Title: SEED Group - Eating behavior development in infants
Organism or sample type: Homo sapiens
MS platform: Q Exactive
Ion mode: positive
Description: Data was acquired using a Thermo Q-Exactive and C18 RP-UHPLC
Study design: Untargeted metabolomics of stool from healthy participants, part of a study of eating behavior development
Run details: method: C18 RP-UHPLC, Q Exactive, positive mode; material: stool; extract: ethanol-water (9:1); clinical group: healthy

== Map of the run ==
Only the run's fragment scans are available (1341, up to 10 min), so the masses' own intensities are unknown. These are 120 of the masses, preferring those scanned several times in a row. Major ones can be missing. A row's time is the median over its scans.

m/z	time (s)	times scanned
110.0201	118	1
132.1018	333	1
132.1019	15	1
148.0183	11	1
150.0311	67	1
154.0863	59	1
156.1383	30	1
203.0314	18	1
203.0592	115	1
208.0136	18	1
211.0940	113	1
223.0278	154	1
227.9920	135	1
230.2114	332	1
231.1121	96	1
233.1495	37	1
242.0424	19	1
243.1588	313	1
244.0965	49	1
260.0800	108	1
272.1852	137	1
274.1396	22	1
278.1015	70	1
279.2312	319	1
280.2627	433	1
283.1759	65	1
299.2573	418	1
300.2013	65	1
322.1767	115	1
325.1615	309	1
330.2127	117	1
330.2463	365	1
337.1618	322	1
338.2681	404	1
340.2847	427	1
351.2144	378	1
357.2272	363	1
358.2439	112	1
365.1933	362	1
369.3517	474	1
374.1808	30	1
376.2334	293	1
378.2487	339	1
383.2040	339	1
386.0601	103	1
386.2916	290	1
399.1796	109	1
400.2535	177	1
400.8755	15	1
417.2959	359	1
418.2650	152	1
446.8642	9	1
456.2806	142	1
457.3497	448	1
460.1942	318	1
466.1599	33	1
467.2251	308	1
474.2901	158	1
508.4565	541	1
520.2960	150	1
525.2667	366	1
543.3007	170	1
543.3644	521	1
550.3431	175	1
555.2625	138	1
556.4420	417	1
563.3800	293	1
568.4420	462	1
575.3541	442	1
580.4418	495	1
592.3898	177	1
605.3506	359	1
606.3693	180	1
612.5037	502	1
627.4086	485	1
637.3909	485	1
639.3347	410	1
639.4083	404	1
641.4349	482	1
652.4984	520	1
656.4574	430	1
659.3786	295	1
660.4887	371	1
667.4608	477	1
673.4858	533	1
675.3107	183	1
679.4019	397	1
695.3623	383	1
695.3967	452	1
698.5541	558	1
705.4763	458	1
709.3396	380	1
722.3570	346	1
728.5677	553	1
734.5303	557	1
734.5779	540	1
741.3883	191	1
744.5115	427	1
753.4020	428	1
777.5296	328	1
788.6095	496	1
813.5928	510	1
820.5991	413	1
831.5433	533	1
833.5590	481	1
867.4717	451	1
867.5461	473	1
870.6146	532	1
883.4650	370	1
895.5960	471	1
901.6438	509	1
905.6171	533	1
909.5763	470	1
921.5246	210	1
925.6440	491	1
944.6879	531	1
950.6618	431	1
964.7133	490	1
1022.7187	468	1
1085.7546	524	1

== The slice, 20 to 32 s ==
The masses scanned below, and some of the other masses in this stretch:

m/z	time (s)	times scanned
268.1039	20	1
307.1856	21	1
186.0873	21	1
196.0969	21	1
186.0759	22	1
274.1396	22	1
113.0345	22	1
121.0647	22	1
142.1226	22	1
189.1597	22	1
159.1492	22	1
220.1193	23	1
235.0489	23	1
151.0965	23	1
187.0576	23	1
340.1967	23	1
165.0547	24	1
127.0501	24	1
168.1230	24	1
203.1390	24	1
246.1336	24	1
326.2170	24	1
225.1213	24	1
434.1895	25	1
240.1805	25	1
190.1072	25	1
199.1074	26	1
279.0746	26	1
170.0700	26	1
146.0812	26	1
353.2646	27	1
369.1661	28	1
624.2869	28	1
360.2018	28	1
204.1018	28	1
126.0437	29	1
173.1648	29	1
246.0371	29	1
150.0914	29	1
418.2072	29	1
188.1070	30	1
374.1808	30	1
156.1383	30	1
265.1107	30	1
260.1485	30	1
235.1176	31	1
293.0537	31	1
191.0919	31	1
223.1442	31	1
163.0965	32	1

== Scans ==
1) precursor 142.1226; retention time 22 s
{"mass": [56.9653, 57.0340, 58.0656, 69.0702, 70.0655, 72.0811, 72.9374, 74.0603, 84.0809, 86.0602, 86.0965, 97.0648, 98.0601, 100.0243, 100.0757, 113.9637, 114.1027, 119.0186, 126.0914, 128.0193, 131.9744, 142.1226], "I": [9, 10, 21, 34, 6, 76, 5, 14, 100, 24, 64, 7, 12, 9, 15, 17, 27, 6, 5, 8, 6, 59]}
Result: Mass differences fit C3H6 to 100.0757, C4H8 to 86.0602, C5H8 to 74.0603. Peaks explained: 86.0965 C5H12N+, 84.0809 C5H10N+, 72.0811 C4H10N+, 69.0702 C5H9+. C8H16NO+; most likely C8H15NO as [M+H]+. No structure assigned. (p = 0.75)

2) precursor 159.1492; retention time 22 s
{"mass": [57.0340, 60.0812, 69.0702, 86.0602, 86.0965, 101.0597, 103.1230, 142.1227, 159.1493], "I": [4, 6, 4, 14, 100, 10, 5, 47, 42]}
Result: C3:0 Cadaverine, C8H18N2O, [M+H]+, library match (level 2). SMILES C(CCCCN)NC(=O)CC

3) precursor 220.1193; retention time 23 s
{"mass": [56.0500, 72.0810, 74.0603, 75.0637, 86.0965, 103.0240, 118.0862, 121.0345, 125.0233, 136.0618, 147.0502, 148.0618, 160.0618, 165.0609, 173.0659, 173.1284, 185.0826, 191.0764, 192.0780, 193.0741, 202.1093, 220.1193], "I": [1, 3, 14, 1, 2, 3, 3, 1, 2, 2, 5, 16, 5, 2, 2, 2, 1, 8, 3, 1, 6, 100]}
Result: Mass differences fit H2O to 202.1093. Assigned ions: 202.1093 C10H12N5+, 160.0618 C7H6N5+, 148.0618 C6H6N5+, 74.0603 C3H8NO+. [M+H]+ of C10H13N5O; a weak lead is Zeatin, CC(=CCNc1nc[nH]c2ncnc1-2)CO or something close to it. (p = 0.69).
Candidates for C10H13N5O [M+H]+, with the chance of each: Zeatin, CC(=CCNc1nc[nH]c2ncnc1-2)CO: 0.25; 1-(7H-purin-6-yl)piperidin-4-ol, OC1CCN(c2ncnc3nc[nH]c23)CC1: 0.04; none of these: 0.71

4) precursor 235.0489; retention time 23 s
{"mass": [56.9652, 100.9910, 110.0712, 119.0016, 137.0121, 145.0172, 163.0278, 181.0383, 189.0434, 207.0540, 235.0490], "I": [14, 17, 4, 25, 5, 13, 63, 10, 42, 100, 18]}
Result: Likely metal adduct ion. (p = 0.90)

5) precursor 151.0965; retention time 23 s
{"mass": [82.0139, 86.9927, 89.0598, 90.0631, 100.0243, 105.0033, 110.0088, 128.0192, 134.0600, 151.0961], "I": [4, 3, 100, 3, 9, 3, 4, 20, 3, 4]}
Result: Likely Triethylene glycol, OCCOCCOCCO (C6H14O4, [M+H]+). (p = 0.79).
Candidates for C6H14O4 [M+H]+, with the chance of each: Triethylene glycol, OCCOCCOCCO: 0.79; none of these: 0.21

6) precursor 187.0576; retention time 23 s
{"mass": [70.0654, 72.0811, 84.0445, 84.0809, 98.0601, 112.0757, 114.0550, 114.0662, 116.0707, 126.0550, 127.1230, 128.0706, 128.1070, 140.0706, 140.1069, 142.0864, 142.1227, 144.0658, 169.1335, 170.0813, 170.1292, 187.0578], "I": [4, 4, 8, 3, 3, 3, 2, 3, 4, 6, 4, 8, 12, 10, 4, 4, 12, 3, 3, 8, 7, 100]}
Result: Low-mass fragments fit 114.0662 C4H8N3O+, 114.0550 C5H8NO2+, 84.0445 C4H6NO+. Commonly read as 84.0445 (glutamate or glutamine fragment), though other structures fit.

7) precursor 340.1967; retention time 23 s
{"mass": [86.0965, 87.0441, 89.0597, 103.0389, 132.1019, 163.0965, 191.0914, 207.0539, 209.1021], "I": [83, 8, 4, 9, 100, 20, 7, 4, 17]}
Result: Peaks explained: 132.1019 C6H14NO2+, 86.0965 C5H12N+. Ion formula probably C14H30NO8+. (p = 0.66)

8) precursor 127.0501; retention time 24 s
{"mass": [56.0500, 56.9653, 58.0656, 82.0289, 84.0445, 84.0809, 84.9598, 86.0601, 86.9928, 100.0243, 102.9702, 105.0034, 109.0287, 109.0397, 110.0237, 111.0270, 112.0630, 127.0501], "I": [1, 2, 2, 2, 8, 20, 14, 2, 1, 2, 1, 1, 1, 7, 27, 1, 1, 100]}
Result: Mass differences fit NH3 to 110.0237, H2O to 109.0397, HNCO to 84.0445. Fragments: 110.0237 C5H4NO2+, 109.0397 C5H5N2O+, 84.0445 C4H6NO+, 82.0289 C4H4NO+, 56.0500 C3H6N+. [M+H]+ of C5H6N2O2; a weak lead is Thymine, Cc1cnc(O)nc1O or something close to it. (p = 0.58).
Candidates for C5H6N2O2 [M+H]+, with the chance of each: Thymine, Cc1cnc(O)nc1O: 0.49; none of these: 0.51

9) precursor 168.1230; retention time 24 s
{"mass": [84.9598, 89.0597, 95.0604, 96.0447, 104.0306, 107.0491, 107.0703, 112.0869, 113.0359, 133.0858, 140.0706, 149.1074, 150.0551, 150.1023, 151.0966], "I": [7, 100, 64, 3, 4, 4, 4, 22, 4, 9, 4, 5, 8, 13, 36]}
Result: Appears at about the same time as scan 5, and the two masses fit one molecule, C6H14O4, as [M+H]+ there and [M+NH4]+ here. Mass differences fit NH3 to 151.0966. [M+NH4]+ of C6H14O4; best candidate, uncertain: Triethylene glycol, OCCOCCOCCO. (p = 0.64).
Candidates for C6H14O4 [M+NH4]+, with the chance of each: Triethylene glycol, OCCOCCOCCO: 0.64; 1-[1-(1-hydroxyethoxy)ethoxy]ethanol, CC(O)OC(C)OC(C)O: 0.04; none of these: 0.32

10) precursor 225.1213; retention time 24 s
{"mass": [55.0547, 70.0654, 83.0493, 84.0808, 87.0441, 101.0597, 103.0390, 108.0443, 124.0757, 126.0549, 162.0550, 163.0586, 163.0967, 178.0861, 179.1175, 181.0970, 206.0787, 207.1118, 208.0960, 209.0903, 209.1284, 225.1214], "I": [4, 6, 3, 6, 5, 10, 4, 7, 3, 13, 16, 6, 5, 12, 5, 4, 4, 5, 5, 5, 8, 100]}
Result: Mass differences fit NH3 to 208.0960, H2O to 207.1118. Ion formula probably C9H18N2NaO3+. Another ion of the same compound would help confirm this. (p = 0.74)

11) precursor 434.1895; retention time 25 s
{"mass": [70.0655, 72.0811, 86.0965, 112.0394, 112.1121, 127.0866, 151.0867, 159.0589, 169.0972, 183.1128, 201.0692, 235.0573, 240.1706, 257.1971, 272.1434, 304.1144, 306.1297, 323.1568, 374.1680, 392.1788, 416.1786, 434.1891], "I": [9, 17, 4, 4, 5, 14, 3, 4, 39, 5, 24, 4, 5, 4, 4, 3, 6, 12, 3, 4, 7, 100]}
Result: Mass differences fit H2O to 416.1786, C2H2O to 392.1788. Fragment formulas: 169.0972 C8H13N2O2+, 72.0811 C4H10N+. C17H32N5O4S2+; most likely C17H31N5O4S2 as [M+H]+. No structure assigned. (p = 0.87) Class: Carboxylic acids and derivatives.

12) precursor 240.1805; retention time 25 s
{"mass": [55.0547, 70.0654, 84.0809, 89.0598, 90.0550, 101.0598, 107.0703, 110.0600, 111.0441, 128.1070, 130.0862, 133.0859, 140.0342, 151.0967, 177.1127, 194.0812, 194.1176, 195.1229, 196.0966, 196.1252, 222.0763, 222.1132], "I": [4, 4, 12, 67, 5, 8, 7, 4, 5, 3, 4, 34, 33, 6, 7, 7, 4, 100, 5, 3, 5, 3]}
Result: Mass differences fit C2H7N to 195.1229. Assigned ions: 195.1229 C8H19O5+, 177.1127 C8H17O4+, 101.0598 C5H9O2+, 89.0598 C4H9O2+. [M+NH4]+ of C10H22O5; best candidate, uncertain: 3,6,9,12-Tetraoxatetradecan-1-ol, CCOCCOCCOCCOCCO. (p = 0.69).
Candidates for C10H22O5 [M+NH4]+, with the chance of each: 3,6,9,12-Tetraoxatetradecan-1-ol, CCOCCOCCOCCOCCO: 0.69; none of these: 0.31

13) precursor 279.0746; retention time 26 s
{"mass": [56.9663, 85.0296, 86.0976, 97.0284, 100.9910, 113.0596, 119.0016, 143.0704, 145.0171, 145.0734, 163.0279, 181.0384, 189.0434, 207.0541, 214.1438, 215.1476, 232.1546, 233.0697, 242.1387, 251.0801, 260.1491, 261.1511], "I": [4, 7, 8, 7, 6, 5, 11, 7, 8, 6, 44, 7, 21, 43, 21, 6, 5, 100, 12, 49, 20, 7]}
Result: Mass differences fit CO to 251.0801, CH2O2 to 233.0697. Low-mass fragments fit 143.0704 C7H11O3+, 97.0284 C5H5O2+.

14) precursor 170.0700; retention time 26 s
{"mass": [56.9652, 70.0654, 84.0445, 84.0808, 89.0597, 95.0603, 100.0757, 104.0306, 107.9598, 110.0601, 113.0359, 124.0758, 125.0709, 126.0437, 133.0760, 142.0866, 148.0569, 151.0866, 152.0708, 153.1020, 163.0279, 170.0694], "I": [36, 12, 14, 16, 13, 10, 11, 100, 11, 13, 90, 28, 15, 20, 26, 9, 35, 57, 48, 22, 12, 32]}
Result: Low-mass fragments fit 124.0758 C7H10NO+, 95.0603 C5H7N2+, 89.0597 C4H9O2+.

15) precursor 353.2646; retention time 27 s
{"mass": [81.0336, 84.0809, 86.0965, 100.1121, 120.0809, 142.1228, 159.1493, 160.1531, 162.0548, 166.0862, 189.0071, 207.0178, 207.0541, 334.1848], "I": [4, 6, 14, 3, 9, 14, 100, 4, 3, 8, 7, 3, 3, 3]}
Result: Low-mass fragments fit 159.1493 C8H19N2O+, 142.1228 C8H16NO+, 120.0809 C8H10N+, 86.0965 C5H12N+, 84.0809 C5H10N+.

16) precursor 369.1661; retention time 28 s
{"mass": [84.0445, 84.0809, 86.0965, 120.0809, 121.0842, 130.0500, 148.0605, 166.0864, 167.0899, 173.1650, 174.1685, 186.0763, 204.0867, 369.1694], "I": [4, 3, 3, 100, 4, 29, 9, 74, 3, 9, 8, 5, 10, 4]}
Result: Mass differences fit C8H13NO5 to 166.0864. Low-mass fragments fit 130.0500 C5H8NO3+, 120.0809 C8H10N+. Commonly read as 120.0809 (phenylalanine immonium), though other structures fit. Candidate ion formulas, none certain: C17H25N2O7+ 0.45.

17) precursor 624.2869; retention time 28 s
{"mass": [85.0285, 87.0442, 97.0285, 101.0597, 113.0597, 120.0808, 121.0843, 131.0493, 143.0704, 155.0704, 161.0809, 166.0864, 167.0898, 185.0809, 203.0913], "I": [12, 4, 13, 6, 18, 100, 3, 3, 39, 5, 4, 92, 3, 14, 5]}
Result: Candidate ion formulas, none certain: C27H46NO15+ 0.71. If right, neutral C27H42O15, [M+NH4]+. If C27H46NO15+: assigned ions: 185.0809 C9H13O4+, 166.0864 C9H12NO2+, 143.0704 C7H11O3+, 113.0597 C6H9O2+.

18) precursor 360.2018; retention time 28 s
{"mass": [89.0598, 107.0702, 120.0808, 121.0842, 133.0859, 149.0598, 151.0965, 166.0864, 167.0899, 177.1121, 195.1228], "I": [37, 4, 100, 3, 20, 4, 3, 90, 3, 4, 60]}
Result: Candidate ion formulas, none certain: C17H30NO7+ 0.81. If C17H30NO7+: fragments: 195.1228 C8H19O5+, 177.1121 C8H17O4+, 166.0864 C9H12NO2+, 89.0598 C4H9O2+.

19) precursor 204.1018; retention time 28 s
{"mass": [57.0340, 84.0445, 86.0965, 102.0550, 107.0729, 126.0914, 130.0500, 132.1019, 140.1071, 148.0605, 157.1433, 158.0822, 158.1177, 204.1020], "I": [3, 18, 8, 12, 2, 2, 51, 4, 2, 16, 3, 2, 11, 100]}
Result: The ion is C12H14NO2+. A better scan would help confirm this.

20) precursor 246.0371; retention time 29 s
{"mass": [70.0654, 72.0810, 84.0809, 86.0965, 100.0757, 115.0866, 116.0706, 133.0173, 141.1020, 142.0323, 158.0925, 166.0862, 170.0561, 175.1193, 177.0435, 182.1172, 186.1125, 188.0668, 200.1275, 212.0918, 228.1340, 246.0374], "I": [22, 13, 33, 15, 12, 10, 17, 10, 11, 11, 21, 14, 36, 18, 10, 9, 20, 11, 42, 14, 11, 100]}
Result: The ion is C10H9NNaO5+. Another ion of the same compound would help confirm this. Much of the strong signal is not assigned to this ion.

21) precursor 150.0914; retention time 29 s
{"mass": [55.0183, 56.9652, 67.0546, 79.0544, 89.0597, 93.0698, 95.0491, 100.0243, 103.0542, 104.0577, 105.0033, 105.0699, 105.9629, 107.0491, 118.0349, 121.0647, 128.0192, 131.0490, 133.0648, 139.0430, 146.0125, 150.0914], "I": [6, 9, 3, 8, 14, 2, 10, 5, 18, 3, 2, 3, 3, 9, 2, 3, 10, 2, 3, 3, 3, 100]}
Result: Mass differences fit NH3 to 133.0648, CH3NO to 105.0699. Assigned ions: 107.0491 C7H7O+, 103.0542 C8H7+, 95.0491 C6H7O+. Ion formula probably C9H12NO+. (p = 0.78)

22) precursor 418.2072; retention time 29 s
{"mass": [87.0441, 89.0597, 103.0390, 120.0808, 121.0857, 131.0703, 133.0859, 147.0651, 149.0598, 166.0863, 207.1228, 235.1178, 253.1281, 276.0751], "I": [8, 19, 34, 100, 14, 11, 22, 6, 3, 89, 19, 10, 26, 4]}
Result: Candidate ion formulas, none certain: C19H32NO9+ 0.85. If right, neutral C19H28O9, [M+NH4]+. If C19H32NO9+: peaks explained: 253.1281 C10H21O7+, 207.1228 C9H19O5+, 166.0863 C9H12NO2+, 131.0703 C6H11O3+, 103.0390 C4H7O3+, 89.0597 C4H9O2+.

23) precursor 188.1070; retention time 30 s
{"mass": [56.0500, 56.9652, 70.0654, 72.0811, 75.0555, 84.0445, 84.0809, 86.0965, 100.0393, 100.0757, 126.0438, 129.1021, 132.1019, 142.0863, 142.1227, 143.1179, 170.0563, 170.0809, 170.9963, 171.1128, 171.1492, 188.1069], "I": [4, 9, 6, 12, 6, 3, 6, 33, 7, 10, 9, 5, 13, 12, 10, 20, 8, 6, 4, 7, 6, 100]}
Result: The ion is C12H14NO+. Another ion of the same compound would help confirm this.

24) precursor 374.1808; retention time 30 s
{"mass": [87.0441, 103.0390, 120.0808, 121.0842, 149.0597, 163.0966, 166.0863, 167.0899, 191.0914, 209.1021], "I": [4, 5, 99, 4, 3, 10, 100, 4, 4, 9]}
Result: Ion formula probably C17H28NO8+. Another ion of the same compound would help confirm this. (p = 0.65)

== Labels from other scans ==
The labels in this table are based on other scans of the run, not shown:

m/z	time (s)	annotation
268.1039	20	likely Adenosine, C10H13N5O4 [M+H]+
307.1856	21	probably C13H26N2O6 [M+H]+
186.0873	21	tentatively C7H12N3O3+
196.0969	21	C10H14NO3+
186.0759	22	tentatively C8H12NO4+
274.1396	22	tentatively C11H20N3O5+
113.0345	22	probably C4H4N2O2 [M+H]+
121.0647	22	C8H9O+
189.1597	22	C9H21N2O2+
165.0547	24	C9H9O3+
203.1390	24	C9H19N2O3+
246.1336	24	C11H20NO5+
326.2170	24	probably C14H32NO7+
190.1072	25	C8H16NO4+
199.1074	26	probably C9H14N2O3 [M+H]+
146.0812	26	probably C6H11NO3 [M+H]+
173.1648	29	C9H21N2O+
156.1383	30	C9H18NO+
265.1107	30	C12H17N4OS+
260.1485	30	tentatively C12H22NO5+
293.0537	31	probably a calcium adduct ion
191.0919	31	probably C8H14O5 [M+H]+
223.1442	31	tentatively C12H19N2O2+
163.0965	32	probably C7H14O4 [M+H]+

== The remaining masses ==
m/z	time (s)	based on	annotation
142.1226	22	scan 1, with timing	probably [M+H-NH3]+ of the molecule that gives 159.1492 (putatively C3:0 Cadaverine)
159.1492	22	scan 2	putatively C3:0 Cadaverine, C8H18N2O [M+H]+
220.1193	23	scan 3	tentatively Zeatin or an isomer, C10H13N5O [M+H]+
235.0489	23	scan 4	probably a metal adduct ion
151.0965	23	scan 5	likely Triethylene glycol, C6H14O4 [M+H]+, usually a lab contaminant
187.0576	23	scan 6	no label
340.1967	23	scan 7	tentatively C14H30NO8+
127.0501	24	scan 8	tentatively Thymine or an isomer, C5H6N2O2 [M+H]+
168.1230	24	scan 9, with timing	probably [M+NH4]+ of the molecule that gives 151.0965 (likely Triethylene glycol), usually a lab contaminant
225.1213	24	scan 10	tentatively C9H18N2NaO3+
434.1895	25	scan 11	probably C17H31N5O4S2 [M+H]+
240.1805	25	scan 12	tentatively 3,6,9,12-Tetraoxatetradecan-1-ol, C10H22O5 [M+NH4]+, usually a lab contaminant
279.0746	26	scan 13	no label
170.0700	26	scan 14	no label
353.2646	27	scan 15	no label
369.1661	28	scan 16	no label
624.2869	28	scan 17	no label
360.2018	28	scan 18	no label
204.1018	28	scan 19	probably C12H14NO2+
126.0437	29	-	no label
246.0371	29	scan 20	probably C10H9NNaO5+ (the spectrum may be mixed)
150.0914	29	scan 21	tentatively C9H12NO+
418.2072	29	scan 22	no label
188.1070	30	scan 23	probably C12H14NO+
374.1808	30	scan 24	tentatively C17H28NO8+
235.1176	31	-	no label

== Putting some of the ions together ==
- At 22 s, 2 masses probably come from one molecule, putatively C3:0 Cadaverine (C8H18N2O): 159.1492 [M+H]+ and 142.1226 [M+H-NH3]+.
- At 23 s, 2 masses probably come from one molecule, likely Triethylene glycol (C6H14O4), usually a lab contaminant: 151.0965 [M+H]+ and 168.1230 [M+NH4]+.